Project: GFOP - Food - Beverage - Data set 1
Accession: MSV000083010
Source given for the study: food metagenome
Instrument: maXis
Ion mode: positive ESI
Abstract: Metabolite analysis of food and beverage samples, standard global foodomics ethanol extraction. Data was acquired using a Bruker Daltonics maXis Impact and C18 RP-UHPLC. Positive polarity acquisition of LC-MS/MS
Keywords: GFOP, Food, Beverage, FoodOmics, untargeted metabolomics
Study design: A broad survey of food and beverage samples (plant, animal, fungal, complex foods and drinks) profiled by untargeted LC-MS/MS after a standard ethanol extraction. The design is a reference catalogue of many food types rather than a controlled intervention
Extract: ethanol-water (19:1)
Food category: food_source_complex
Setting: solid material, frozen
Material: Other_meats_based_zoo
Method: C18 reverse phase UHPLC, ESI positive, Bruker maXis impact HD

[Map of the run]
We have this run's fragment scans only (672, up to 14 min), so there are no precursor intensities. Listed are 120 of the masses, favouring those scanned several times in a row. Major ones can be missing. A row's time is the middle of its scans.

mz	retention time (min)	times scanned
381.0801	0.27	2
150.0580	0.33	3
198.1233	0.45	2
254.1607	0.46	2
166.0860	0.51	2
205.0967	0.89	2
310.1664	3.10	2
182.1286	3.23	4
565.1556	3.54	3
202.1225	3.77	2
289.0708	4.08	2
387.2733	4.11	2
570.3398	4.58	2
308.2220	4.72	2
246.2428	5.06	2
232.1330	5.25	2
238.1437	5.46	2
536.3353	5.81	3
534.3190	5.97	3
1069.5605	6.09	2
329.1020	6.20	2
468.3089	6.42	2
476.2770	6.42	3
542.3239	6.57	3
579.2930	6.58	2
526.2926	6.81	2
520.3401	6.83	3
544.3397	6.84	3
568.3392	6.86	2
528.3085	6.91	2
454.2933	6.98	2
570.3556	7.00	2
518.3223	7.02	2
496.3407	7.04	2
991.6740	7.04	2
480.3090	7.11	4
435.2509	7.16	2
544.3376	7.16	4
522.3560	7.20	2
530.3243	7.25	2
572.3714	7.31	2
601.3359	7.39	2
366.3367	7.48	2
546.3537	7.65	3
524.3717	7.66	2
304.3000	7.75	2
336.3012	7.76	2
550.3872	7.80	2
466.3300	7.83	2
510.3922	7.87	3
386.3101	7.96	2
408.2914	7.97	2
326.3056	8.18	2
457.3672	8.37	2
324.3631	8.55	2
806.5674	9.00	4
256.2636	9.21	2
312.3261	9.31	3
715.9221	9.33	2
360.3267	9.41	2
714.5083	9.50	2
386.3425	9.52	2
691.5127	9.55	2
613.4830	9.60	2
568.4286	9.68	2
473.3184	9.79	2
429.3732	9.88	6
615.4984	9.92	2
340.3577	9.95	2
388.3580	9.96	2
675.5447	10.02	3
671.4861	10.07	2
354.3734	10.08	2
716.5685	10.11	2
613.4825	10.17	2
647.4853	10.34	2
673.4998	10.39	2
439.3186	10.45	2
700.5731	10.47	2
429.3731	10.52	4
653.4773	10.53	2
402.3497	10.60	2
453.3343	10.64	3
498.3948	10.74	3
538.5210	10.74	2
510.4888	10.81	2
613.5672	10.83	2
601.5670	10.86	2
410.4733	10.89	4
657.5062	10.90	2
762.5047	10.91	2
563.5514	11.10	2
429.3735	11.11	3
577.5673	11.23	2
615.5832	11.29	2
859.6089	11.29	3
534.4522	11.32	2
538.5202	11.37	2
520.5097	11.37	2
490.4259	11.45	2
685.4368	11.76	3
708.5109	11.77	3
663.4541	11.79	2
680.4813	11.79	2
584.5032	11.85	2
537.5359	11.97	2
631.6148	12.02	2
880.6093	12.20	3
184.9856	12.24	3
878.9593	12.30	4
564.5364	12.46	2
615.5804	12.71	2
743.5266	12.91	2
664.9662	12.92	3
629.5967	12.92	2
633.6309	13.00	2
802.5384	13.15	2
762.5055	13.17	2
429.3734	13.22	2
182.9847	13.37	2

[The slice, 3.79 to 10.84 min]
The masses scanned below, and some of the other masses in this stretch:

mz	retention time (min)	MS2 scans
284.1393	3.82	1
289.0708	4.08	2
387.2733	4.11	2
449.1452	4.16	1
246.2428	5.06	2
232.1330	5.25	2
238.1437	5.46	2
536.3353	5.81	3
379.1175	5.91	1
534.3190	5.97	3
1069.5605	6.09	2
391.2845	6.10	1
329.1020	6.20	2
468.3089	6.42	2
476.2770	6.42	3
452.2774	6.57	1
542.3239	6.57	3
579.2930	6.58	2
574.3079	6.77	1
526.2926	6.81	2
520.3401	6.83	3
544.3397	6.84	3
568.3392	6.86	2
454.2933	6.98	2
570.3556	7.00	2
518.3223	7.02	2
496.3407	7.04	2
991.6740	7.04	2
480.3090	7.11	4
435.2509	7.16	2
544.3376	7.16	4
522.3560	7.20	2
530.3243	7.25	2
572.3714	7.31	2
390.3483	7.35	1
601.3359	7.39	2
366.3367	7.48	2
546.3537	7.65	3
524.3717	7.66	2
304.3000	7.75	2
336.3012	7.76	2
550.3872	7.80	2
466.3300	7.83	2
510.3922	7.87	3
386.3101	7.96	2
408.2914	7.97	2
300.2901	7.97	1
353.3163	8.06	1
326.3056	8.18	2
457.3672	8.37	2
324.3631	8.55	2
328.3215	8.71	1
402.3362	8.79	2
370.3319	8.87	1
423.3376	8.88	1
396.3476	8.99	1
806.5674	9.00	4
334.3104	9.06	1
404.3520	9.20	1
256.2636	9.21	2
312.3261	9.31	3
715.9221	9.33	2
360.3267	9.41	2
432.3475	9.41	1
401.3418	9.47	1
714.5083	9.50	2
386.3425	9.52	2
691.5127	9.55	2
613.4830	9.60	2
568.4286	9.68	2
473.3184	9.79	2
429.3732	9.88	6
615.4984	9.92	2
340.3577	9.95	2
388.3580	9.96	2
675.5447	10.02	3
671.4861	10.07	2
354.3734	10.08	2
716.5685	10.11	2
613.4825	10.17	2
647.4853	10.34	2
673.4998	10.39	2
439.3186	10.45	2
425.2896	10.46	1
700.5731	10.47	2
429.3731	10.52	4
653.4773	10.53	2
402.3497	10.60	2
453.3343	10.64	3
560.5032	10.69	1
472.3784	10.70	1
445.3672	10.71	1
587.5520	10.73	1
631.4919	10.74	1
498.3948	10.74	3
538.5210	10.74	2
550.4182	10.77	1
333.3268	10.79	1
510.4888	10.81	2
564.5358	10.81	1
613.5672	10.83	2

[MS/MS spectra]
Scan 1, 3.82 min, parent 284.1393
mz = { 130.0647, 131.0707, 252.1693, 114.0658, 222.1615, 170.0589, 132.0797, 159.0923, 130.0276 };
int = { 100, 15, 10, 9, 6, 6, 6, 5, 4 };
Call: [M+H]+ of cyclo(L-Trp-L-Pro) (C16H17N3O2); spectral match. C1(=O)C(Cc2c[nH]c3ccccc23)NC(=O)C2CCCN12. Class: Organic acids and derivatives / Carboxylic acids and derivatives.
Fragment ions:
- m/z 159.0923 C10H11N2+ tryptophan immonium
- m/z 132.0797 C9H10N+ (*Cc1c[nH]c2ccccc12)
- m/z 130.0647 C9H8N+ indolylmethyl (quinolinium)

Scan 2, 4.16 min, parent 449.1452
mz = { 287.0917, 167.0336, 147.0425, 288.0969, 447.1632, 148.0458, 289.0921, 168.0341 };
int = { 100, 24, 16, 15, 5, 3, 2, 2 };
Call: Ion C22H25O10+, likely [M+H]+ of C22H24O10; structure open. Estimated probability 1.00. Class: Flavonoids.
Fragment ions:
- m/z 287.0917 C16H15O5+
- m/z 167.0336 C8H7O4+
Structure candidates for C22H24O10 [M+H]+, most likely first:
- Sakuranin, COc1cc2c(c(OC3OC(CO)C(O)C(O)C3O)c1)C(=O)CC(c1ccc(O)cc1)O2 (35%)
- COc1cc(O)c2c(c1)OC(c1ccc(OC3OC(CO)C(O)C(O)C3O)cc1)CC2=O (12%)
- none of these (53%)

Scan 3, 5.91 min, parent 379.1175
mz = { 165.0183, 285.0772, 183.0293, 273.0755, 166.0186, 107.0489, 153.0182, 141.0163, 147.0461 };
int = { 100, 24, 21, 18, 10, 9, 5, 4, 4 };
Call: Ion C22H19O6+, likely [M+H]+ of C22H18O6; structure open. Estimated probability 0.98. Class: Diarylheptanoids.
Fragment ions:
- m/z 273.0755 C15H13O5+
- m/z 183.0293 C8H7O5+
- m/z 165.0183 C8H5O4+
- m/z 153.0182 C7H5O4+
- m/z 107.0489 C7H7O+
Structure candidates for C22H18O6 [M+H]+, most likely first:
- Phelligrin A, O=C1CC(c2ccc(O)cc2)Oc2cc(O)c(Cc3ccccc3O)c(O)c21 (13%)
- O=C1CC(c2ccc(O)cc2)Oc2c(Cc3ccccc3O)c(O)cc(O)c21 (in silico) (4%)
- none of these (83%)

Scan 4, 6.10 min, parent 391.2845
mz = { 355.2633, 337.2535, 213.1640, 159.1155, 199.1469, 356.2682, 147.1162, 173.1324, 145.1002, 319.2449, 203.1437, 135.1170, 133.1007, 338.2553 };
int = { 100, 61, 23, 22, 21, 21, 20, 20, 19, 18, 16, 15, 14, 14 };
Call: Ion C24H39O4+, likely [M+H]+ of C24H38O4; structure open. Estimated probability 0.94. Class: Steroids and steroid derivatives.
Fragment ions:
- m/z 355.2633 C24H35O2+ loss of 2 H2O
- m/z 337.2535 C24H33O+ loss of 3 H2O
- m/z 213.1640 C16H21+
- m/z 203.1437 C14H19O+
- m/z 173.1324 C13H17+
- m/z 147.1162 C11H15+
- m/z 145.1002 C11H13+
- m/z 135.1170 C10H15+
- m/z 133.1007 C10H13+

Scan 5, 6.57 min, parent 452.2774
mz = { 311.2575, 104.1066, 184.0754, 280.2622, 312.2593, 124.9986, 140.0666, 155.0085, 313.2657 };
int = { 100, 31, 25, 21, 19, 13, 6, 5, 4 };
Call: The ion is C21H43NO7P+. Estimated probability 1.00. Class: Glycerophospholipids.
Fragment ions:
- m/z 311.2575 C19H35O3+
- m/z 280.2622 C18H34NO+
- m/z 184.0754 C12H10NO+
- m/z 104.1066 C5H14NO+

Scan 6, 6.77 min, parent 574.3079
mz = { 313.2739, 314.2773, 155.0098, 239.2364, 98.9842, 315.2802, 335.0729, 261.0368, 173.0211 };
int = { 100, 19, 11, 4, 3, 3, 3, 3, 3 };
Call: Probably LPI 16:0, C25H49O12P, as [M+H]+. What was isolated is the M+1 isotope of that ion. Estimated probability 0.81.

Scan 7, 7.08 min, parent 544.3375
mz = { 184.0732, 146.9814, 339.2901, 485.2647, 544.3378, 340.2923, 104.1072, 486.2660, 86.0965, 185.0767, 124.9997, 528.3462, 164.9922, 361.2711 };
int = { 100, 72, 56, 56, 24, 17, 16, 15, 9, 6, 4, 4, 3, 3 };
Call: The ion is C26H52NNaO7P+. Estimated probability 0.95. Class: Glycerophospholipids.
Fragment ions:
- m/z 544.3378 C26H52NNaO7P+ (precursor)
- m/z 485.2647 C23H43NaO7P+ loss of C3H9N
- m/z 339.2901 C21H39O3+
- m/z 146.9814 C2H5NaO4P+
- m/z 104.1072 C5H14NO+
- m/z 86.0965 C5H12N+

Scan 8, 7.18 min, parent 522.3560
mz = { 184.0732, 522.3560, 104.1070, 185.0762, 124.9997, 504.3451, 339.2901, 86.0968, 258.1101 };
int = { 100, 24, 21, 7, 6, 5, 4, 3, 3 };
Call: Fragments are those of a lysophosphatidylcholine. Mass fits LPC 18:1, C26H52NO7P, as [M+H]+.
Fragment ions:
- m/z 522.3560 C26H53NO7P+ (precursor)
- m/z 504.3451 C26H51NO6P+ loss of H2O
- m/z 339.2901 C21H39O3+
- m/z 184.0732 C5H15NO4P+
- m/z 124.9997 C2H6O4P+
- m/z 104.1070 C5H14NO+

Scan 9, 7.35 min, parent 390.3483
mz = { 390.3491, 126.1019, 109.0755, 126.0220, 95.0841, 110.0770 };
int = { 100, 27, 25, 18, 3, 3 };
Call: Ion C24H44N3O+, likely [M+H]+ of C24H43N3O; structure open. Estimated probability 0.96.
Fragment ions:
- m/z 390.3491 C24H44N3O+ (precursor)
- m/z 126.1019 C6H12N3+
- m/z 109.0755 C6H9N2+

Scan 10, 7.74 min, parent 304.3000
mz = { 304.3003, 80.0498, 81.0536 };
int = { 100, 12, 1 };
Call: [M]+ of C21H38N: Cetylpyridinium, CCCCCCCCCCCCCCCC[n+]1ccccc1, or an isomer much like it. Estimated probability 0.91. Class: Pyridines and derivatives.
Fragment ions:
- m/z 304.3003 C21H38N+ (precursor)
- m/z 80.0498 C5H6N+

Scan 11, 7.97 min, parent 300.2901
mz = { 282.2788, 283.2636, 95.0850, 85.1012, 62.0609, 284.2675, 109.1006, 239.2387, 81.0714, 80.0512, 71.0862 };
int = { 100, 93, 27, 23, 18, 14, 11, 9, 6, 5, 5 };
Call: Level 2: Palmitoylethanolamide | C18H37NO2 | [M+H]+ | C(CCCCCC)CCCCCCCCC(=O)NCCO In shorthand, NAE 16:0. Chain, branch and double-bond positions are not determined. Compound class: Organic acids and derivatives / Carboximidic acids and derivatives.
Fragment ions:
- m/z 283.2636 C18H35O2+ loss of NH3
- m/z 282.2788 C18H36NO+ loss of H2O
- m/z 85.1012 C6H13+
- m/z 71.0862 C5H11+
- m/z 62.0609 C2H8NO+

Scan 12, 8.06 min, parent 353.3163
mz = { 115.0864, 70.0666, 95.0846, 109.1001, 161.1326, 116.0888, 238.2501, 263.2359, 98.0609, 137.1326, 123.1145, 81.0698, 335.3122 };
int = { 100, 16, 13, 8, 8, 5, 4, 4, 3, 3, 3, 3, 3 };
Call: Low-mass fragments fit 161.1326 C12H17+, 115.0864 C5H11N2O+. Candidate ion formulas, none certain: C21H41N2O2+ 0.42. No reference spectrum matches.

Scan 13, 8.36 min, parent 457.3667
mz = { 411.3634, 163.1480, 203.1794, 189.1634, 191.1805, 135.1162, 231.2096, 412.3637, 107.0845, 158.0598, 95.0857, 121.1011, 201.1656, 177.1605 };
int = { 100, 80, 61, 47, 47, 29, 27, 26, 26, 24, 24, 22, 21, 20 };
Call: Ion C30H49O3+, likely [M+H]+ of C30H48O3; structure open. Estimated probability 0.94. Class: Prenol lipids.
Fragment ions:
- m/z 411.3634 C29H47O+ loss of CH2O2
- m/z 231.2096 C17H27+
- m/z 203.1794 C15H23+
- m/z 189.1634 C14H21+
- m/z 163.1480 C12H19+
- m/z 135.1162 C10H15+
- m/z 121.1011 C9H13+
- m/z 107.0845 C8H11+
- m/z 95.0857 C7H11+

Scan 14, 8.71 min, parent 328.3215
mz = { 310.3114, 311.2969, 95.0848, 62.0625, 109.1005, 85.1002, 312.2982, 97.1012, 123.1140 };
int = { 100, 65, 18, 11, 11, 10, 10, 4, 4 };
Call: Best ion formula, uncertain: C20H42NO2+. The call may need more than this one scan. Estimated probability 0.79.
Fragment ions:
- m/z 310.3114 C20H40NO+ loss of H2O
- m/z 109.1005 C8H13+
- m/z 95.0848 C7H11+
- m/z 85.1002 C6H13+

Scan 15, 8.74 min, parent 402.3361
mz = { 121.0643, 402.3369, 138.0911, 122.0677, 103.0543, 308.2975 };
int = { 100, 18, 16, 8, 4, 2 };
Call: Ion C26H44NO2+, likely [M+H]+ of C26H43NO2; structure open. Estimated probability 0.93. Class: Phenols.
Fragment ions:
- m/z 402.3369 C26H44NO2+ (precursor)
- m/z 138.0911 C8H12NO+
- m/z 121.0643 C8H9O+

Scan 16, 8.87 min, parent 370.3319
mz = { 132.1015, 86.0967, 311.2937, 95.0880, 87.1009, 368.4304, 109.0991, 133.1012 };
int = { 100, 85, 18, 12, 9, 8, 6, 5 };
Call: [M+H]+, C22H43NO3, CCCCCCCCCCCCCCCC(=O)NC(CC(C)C)C(=O)O, Leu-C16:0 [level 2] Chain, branch and double-bond positions are not determined.
Fragment ions:
- m/z 133.1012 C10H13+
- m/z 132.1015 C6H14NO2+
- m/z 86.0967 C5H12N+

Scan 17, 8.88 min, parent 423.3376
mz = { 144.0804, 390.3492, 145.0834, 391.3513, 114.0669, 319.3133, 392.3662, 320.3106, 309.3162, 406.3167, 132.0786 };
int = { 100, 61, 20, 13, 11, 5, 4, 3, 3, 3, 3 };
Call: Probably FA 18:2 amide of tryptamine, C28H42N2O, as [M+H]+.

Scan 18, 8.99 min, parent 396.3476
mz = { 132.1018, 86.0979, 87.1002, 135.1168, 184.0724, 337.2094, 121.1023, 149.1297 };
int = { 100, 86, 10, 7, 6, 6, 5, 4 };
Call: Probably FA 18:1 amide of leucine, C24H45NO3, as [M+H]+. A better scan would help confirm this. Estimated probability 0.77.
Fragment ions:
- m/z 135.1168 C10H15+
- m/z 132.1018 C6H14NO2+

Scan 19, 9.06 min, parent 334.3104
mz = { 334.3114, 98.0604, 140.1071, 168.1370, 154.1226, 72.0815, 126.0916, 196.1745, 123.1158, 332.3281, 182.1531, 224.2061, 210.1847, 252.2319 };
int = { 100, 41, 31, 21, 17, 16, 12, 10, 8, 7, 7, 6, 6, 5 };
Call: The ion is C22H40NO+. Estimated probability 1.00. Class: Pyrrolidines.
Fragment ions:
- m/z 334.3114 C22H40NO+ (precursor)
- m/z 252.2319 C16H30NO+ loss of C6H10
- m/z 210.1847 C13H24NO+
- m/z 182.1531 C11H20NO+
- m/z 154.1226 C9H16NO+
- m/z 140.1071 C8H14NO+
- m/z 126.0916 C7H12NO+
- m/z 123.1158 C9H15+
- m/z 98.0604 C5H8NO+
- m/z 72.0815 C4H10N+

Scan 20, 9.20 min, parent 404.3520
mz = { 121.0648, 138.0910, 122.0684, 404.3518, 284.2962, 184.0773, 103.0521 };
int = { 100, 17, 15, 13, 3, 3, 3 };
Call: Ion C26H46NO2+, likely [M+H]+ of C26H45NO2; structure open. Estimated probability 0.86. Class: Phenols. A better scan would help confirm this.
Fragment ions:
- m/z 404.3518 C26H46NO2+ (precursor)
- m/z 138.0910 C8H12NO+
- m/z 121.0648 C8H9O+

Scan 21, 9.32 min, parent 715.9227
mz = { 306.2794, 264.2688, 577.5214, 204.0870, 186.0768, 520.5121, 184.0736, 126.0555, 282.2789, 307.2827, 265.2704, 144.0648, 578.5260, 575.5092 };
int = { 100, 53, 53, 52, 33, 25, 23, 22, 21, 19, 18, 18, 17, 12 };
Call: Low-mass fragments fit 144.0648 C6H10NO3+, 126.0555 C6H8NO2+. No confident formula. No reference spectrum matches.

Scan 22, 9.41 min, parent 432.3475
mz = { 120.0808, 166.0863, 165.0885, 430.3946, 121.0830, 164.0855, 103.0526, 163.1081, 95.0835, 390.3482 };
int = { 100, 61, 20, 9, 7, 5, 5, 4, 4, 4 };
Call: [M+H]+ of C27H45NO3: N-Stearoyl phenylalanine, CCCCCCCCCCCCCCCCCC(=O)NC(Cc1ccccc1)C(=O)O, or an isomer much like it. Estimated probability 0.95. Class: Carboxylic acids and derivatives.
Fragment ions:
- m/z 166.0863 C9H12NO2+
- m/z 120.0808 C8H10N+

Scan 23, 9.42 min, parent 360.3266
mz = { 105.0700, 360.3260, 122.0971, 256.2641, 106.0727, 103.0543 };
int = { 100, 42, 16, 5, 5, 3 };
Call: Ion C24H42NO+, likely [M+H]+ of C24H41NO; structure open. Estimated probability 0.97. Class: Fatty Acyls.
Fragment ions:
- m/z 360.3260 C24H42NO+ (precursor)
- m/z 256.2641 C16H34NO+
- m/z 122.0971 C8H12N+
- m/z 105.0700 C8H9+

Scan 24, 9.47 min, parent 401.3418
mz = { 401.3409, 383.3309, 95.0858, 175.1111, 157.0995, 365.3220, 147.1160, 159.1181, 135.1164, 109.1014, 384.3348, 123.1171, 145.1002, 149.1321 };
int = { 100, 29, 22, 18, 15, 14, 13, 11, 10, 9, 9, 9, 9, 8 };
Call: Ion C27H45O2+, likely [M+H]+ of C27H44O2; structure open. Estimated probability 0.94. Class: Steroids and steroid derivatives.
Fragment ions:
- m/z 401.3409 C27H45O2+ (precursor)
- m/z 383.3309 C27H43O+ loss of H2O
- m/z 175.1111 C12H15O+
- m/z 149.1321 C11H17+
- m/z 147.1160 C11H15+
- m/z 145.1002 C11H13+
- m/z 135.1164 C10H15+
- m/z 123.1171 C9H15+
- m/z 109.1014 C8H13+
- m/z 95.0858 C7H11+

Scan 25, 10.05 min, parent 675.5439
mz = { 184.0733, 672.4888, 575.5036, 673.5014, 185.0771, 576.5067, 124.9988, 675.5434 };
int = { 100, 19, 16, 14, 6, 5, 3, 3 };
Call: Fragments are those of a sphingomyelin. Mass fits SM 32:1;O2, C37H75N2O6P, as [M+H]+. Only the total of carbons and double bonds is known.
Fragment ions:
- m/z 675.5434 C37H76N2O6P+ (precursor)
- m/z 184.0733 C5H15NO4P+

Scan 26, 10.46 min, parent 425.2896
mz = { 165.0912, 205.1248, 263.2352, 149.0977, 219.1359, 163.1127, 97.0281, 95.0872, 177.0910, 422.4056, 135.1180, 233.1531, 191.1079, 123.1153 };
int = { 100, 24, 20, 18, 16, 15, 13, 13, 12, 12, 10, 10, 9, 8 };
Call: Neutral losses: C6H10O5 to 263.2352. Low-mass fragments fit 165.0912 C10H13O2+, 97.0281 C5H5O2+. No confident formula. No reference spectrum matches.

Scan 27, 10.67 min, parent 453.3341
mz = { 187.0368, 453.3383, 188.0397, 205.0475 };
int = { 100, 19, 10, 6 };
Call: Best ion formula, uncertain: C28H46NaO3+. Estimated probability 0.58.
Fragment ions:
- m/z 453.3383 C28H46NaO3+ (precursor)
- m/z 187.0368 C9H8NaO3+
Structure candidates for C28H46O3 [M+Na]+, most likely first:
- Cc1c(O)cc2c(c1C=O)OC(C)(CCCC(C)CCCC(C)CCCC(C)C)CC2 (11%)
- Cc1cc(O)c(C=O)c2c1OC(C)(CCCC(C)CCCC(C)CCCC(C)C)CC2 (10%)
- CC(=O)c1c(O)ccc2c1OC(C)(CCCC(C)CCCC(C)CCCC(C)C)CC2 (6%)
- CC(=O)c1cc2c(cc1O)OC(C)(CCCC(C)CCCC(C)CCCC(C)C)CC2 (4%)
- none of these (69%)

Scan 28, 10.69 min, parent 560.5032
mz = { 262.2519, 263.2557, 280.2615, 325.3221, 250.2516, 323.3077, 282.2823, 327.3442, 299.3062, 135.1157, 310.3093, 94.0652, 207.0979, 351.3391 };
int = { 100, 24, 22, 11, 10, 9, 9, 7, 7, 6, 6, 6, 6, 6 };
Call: Ion C34H67NNaO3+, likely [M+Na]+ of C34H67NO3; structure open. This ion alone may not settle the call. Estimated probability 0.90.
Fragment ions:
- m/z 310.3093 C20H40NO+
- m/z 280.2615 C16H35NNaO+
- m/z 262.2519 C18H32N+
- m/z 94.0652 C6H8N+

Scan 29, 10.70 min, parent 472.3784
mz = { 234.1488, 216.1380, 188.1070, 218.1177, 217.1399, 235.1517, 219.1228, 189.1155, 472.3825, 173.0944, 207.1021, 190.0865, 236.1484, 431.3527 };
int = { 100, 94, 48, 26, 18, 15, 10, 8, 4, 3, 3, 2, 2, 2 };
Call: Best ion formula, uncertain: C30H50NO3+. Estimated probability 0.70.
Fragment ions:
- m/z 472.3825 C30H50NO3+ (precursor)
- m/z 234.1488 C14H20NO2+
- m/z 218.1177 C13H16NO2+
- m/z 216.1380 C14H18NO+
- m/z 188.1070 C12H14NO+

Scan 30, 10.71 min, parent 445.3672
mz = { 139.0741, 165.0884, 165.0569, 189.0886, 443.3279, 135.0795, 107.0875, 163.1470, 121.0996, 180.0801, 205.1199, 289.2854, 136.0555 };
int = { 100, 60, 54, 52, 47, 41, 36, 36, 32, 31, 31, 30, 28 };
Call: The ion is C29H49O3+. A better scan would help confirm this.

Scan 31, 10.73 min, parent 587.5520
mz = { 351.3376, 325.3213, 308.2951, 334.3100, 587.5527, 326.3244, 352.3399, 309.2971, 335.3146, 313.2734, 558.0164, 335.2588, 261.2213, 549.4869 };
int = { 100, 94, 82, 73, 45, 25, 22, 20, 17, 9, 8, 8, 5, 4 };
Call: Ion C38H71N2O2+, likely [M+H]+ of C38H70N2O2; structure open. Estimated probability 0.89.
Fragment ions:
- m/z 587.5527 C38H71N2O2+ (precursor)
- m/z 351.3376 C22H43N2O+
- m/z 334.3100 C22H40NO+
- m/z 325.3213 C20H41N2O+
- m/z 308.2951 C20H38NO+
- m/z 261.2213 C18H29O+
Structure candidates for C38H70N2O2 [M+H]+, most likely first:
- CCCCCC=CCC=CCCCCCCCC(=O)NCCCCNC(=O)CCCCCCCC=CCCCCCC (in silico) (16%)
- none of these (84%)

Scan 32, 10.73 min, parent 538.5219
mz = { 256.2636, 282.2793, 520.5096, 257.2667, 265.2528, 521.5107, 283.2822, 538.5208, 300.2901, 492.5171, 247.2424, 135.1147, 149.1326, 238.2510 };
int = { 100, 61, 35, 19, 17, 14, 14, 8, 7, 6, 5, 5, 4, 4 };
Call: Appears at about the same time as scan 28, and together they fit one molecule, C34H67NO3, as [M+Na]+ there and [M+H]+ here. So this ion is probably C34H68NO3+.
Fragment ions:
- m/z 538.5208 C34H68NO3+ (precursor)
- m/z 520.5096 C34H66NO2+ loss of H2O
- m/z 300.2901 C18H38NO2+
- m/z 282.2793 C18H36NO+
- m/z 265.2528 C18H33O+
- m/z 256.2636 C16H34NO+
- m/z 247.2424 C18H31+
- m/z 149.1326 C11H17+

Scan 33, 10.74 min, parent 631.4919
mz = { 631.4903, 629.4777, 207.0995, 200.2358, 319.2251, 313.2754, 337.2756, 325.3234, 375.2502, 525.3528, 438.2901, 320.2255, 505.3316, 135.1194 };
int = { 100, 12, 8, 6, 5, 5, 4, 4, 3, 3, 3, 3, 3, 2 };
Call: The ion is C37H68NaO6+. A better scan would help confirm this.

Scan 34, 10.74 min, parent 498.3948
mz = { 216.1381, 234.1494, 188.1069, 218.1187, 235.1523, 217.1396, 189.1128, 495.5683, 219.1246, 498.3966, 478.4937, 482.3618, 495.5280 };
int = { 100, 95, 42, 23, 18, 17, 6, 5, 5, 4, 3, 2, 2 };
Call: Best ion formula, uncertain: C32H52NO3+. Estimated probability 0.59.
Fragment ions:
- m/z 498.3966 C32H52NO3+ (precursor)
- m/z 234.1494 C14H20NO2+
- m/z 216.1381 C14H18NO+
- m/z 188.1069 C12H14NO+

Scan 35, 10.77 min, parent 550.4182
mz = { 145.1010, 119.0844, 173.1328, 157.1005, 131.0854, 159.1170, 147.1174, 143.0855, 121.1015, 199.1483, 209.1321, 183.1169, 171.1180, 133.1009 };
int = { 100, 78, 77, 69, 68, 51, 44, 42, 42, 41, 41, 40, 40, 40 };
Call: Low-mass fragments fit 173.1328 C13H17+, 159.1170 C12H15+, 157.1005 C12H13+, 147.1174 C11H15+, 145.1010 C11H13+, 143.0855 C11H11+, 133.1009 C10H13+, 131.0854 C10H11+, 121.1015 C9H13+. No confident formula. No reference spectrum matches.

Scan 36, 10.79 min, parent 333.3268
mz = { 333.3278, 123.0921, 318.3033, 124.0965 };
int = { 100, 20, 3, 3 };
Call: [M]+ of C22H41N2; probably N,N-dimethyl-1-pentadecylpyridin-1-ium-4-amine, CCCCCCCCCCCCCCC[n+]1ccc(N(C)C)cc1 or a near isomer. Estimated probability 0.73.
Fragment ions:
- m/z 333.3278 C22H41N2+ (precursor)
- m/z 318.3033 C21H38N2+•
- m/z 123.0921 C7H11N2+

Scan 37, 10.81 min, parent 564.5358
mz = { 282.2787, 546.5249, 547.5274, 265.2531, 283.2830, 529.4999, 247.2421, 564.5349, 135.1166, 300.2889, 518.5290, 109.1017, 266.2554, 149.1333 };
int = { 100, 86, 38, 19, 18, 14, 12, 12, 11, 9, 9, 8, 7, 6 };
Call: Probably Cer 36:2;O2, C36H69NO3, as [M+H]+. Estimated probability 0.79.
Fragment ions:
- m/z 564.5349 C36H70NO3+ (precursor)
- m/z 546.5249 C36H68NO2+ loss of H2O
- m/z 518.5290 C35H68NO+ loss of CH2O2
- m/z 300.2889 C18H38NO2+
- m/z 282.2787 C18H36NO+
- m/z 265.2531 C18H33O+
- m/z 247.2421 C18H31+
- m/z 149.1333 C11H17+
- m/z 135.1166 C10H15+
- m/z 109.1017 C8H13+

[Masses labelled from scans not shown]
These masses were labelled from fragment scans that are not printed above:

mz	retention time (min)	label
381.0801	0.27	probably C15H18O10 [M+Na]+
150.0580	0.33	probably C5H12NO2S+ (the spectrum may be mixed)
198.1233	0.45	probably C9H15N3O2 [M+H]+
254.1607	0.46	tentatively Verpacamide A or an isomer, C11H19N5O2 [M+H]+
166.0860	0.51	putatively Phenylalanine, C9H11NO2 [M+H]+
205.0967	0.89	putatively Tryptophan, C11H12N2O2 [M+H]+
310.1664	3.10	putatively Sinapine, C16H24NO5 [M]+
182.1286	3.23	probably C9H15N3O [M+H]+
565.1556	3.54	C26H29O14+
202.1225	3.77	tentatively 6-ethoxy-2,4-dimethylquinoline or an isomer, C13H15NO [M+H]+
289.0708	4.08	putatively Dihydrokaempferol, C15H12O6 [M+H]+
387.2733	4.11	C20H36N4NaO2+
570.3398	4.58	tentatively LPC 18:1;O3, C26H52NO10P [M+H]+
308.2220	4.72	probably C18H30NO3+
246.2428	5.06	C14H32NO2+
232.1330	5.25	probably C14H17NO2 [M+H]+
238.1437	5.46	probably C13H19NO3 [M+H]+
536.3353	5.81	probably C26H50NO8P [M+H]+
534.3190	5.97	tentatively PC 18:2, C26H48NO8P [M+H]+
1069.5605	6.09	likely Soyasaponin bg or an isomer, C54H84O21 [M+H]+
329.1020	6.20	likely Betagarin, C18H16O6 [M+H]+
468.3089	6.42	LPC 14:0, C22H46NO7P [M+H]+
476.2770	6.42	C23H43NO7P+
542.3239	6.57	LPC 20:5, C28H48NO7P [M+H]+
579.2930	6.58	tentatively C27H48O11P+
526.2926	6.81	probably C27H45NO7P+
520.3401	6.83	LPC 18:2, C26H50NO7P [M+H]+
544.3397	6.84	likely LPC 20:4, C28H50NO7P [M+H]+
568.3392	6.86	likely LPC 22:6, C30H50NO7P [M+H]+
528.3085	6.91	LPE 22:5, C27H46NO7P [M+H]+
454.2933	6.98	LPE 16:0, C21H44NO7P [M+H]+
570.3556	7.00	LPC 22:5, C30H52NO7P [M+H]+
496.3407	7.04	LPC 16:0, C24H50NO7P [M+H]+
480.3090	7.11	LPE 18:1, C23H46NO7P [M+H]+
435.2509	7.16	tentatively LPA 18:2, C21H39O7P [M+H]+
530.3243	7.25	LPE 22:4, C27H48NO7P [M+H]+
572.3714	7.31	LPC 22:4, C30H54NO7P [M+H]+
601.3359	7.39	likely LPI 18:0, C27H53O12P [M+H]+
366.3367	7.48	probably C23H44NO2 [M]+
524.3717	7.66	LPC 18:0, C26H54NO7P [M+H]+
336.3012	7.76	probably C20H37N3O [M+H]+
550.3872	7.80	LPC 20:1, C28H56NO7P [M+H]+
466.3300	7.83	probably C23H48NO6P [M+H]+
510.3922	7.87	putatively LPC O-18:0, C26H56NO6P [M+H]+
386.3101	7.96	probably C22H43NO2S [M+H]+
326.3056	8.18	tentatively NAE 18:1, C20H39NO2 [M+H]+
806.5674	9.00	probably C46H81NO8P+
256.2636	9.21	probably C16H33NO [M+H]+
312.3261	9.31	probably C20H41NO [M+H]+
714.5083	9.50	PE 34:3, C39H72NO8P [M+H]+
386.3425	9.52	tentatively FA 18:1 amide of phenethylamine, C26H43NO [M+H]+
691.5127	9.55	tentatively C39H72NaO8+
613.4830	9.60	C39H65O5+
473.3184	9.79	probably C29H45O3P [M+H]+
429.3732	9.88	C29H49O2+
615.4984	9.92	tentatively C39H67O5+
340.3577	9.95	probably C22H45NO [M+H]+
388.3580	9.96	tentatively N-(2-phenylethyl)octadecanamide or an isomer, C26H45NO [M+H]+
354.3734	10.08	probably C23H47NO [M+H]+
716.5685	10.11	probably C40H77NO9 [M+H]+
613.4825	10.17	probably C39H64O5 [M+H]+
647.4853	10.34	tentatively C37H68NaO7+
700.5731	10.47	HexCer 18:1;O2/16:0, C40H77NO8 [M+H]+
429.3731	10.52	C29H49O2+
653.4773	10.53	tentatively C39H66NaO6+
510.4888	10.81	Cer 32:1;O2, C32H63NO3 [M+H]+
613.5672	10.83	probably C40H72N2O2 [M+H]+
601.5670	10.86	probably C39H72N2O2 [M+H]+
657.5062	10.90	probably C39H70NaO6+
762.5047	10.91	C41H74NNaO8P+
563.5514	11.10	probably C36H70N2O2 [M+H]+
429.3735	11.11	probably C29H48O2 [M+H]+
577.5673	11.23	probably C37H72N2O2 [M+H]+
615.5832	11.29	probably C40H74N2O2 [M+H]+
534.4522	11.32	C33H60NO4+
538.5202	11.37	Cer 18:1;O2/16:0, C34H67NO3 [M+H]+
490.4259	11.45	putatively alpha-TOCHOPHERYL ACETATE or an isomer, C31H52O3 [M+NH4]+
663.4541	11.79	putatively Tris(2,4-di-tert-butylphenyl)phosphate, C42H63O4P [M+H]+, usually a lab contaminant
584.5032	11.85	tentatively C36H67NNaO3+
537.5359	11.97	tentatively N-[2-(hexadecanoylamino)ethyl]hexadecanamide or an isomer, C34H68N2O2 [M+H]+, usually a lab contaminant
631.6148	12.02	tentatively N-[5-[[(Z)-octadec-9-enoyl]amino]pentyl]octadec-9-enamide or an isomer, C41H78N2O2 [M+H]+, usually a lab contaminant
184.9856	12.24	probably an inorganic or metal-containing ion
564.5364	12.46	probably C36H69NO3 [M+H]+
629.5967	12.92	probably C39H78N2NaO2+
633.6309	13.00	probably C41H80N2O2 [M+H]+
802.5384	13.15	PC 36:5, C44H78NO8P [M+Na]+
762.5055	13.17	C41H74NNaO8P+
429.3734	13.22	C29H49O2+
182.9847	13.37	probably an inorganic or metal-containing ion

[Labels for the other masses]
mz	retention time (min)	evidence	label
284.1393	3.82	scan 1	putatively cyclo(L-Trp-L-Pro), C16H17N3O2 [M+H]+
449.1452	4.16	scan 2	probably C22H24O10 [M+H]+
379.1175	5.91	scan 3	probably C22H18O6 [M+H]+
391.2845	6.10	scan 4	probably C24H38O4 [M+H]+
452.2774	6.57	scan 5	C21H43NO7P+
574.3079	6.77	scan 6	perhaps an isotope peak of C25H50O12P+
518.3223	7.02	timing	probably [M+Na]+ of the molecule that gives 496.3407 (LPC 16:0)
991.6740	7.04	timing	probably [2M+H]+ of the molecule that gives 496.3407 (LPC 16:0)
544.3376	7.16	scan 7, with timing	probably [M+Na]+ of the molecule that gives 522.3560 (LPC 18:1)
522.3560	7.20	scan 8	LPC 18:1, C26H52NO7P [M+H]+
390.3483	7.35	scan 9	probably C24H43N3O [M+H]+
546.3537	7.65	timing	probably [M+Na]+ of the molecule that gives 524.3717 (LPC 18:0)
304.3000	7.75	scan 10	Cetylpyridinium or an isomer, C21H38N [M]+, usually a lab contaminant
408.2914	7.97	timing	probably [M+Na]+ of the molecule that gives 386.3101 (C22H43NO2S)
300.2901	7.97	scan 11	putatively Palmitoylethanolamide or an isomer, C18H37NO2 [M+H]+
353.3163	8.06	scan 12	unknown
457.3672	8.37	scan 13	probably C30H48O3 [M+H]+
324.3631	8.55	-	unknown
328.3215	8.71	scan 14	tentatively C20H42NO2+
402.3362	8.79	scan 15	probably C26H43NO2 [M+H]+
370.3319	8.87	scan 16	putatively Leu-C16:0 or an isomer, C22H43NO3 [M+H]+
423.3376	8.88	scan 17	likely FA 18:2 amide of tryptamine, C28H42N2O [M+H]+
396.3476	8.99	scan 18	likely FA 18:1 amide of leucine, C24H45NO3 [M+H]+
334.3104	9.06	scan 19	C22H40NO+
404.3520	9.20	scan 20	probably C26H45NO2 [M+H]+
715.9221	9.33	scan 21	unknown
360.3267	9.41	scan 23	probably C24H41NO [M+H]+
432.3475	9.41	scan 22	N-Stearoyl phenylalanine or an isomer, C27H45NO3 [M+H]+
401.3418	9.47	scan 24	probably C27H44O2 [M+H]+
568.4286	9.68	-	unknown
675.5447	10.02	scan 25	SM 32:1;O2, C37H75N2O6P [M+H]+
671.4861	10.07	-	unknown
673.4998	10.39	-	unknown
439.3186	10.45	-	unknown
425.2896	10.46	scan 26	unknown
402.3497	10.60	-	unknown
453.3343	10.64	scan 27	tentatively C28H46NaO3+
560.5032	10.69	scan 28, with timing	probably [M+Na]+ of the molecule that gives 538.5210 (C34H67NO3)
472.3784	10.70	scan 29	tentatively C30H50NO3+
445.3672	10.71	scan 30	probably C29H49O3+
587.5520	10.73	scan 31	probably C38H70N2O2 [M+H]+
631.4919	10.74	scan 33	probably C37H68NaO6+
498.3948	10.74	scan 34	tentatively C32H52NO3+
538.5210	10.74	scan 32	probably C34H67NO3 [M+H]+
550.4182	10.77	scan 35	unknown
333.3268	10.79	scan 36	likely N,N-dimethyl-1-pentadecylpyridin-1-ium-4-amine or an isomer, C22H41N2 [M]+, usually a lab contaminant
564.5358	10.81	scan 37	likely Cer 36:2;O2, C36H69NO3 [M+H]+
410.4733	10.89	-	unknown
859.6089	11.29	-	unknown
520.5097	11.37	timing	probably [M+H-H2O]+ of the molecule that gives 538.5202 (Cer 18:1;O2/16:0)
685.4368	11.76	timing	probably [M+Na]+ of the molecule that gives 663.4541 (putatively Tris(2,4-di-tert-butylphenyl)phosphate), usually a lab contaminant
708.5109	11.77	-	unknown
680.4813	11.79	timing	probably [M+NH4]+ of the molecule that gives 663.4541 (putatively Tris(2,4-di-tert-butylphenyl)phosphate), usually a lab contaminant
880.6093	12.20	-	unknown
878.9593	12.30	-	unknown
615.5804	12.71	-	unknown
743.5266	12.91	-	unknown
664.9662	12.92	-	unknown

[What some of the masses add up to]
- At 7.04 min, 3 masses probably come from one molecule, LPC 16:0 (C24H50NO7P): 496.3407 [M+H]+, 518.3223 [M+Na]+ and 991.6740 [2M+H]+.
- At 7.20 min, 2 masses probably come from one molecule, LPC 18:1 (C26H52NO7P): 522.3560 [M+H]+ and 544.3376 [M+Na]+.
- At 7.66 min, 2 masses probably come from one molecule, LPC 18:0 (C26H54NO7P): 524.3717 [M+H]+ and 546.3537 [M+Na]+.
- At 7.96 min, 2 masses probably come from one molecule, C22H43NO2S: 386.3101 [M+H]+ and 408.2914 [M+Na]+.
- At 10.74 min, 2 masses probably come from one molecule, C34H67NO3: 538.5210 [M+H]+ and 560.5032 [M+Na]+.
- At 11.37 min, 2 masses probably come from one molecule, Cer 18:1;O2/16:0 (C34H67NO3): 538.5202 [M+H]+ and 520.5097 [M+H-H2O]+.
- At 11.79 min, 3 masses probably come from one molecule, putatively Tris(2,4-di-tert-butylphenyl)phosphate (C42H63O4P), usually a lab contaminant: 663.4541 [M+H]+, 685.4368 [M+Na]+ and 680.4813 [M+NH4]+.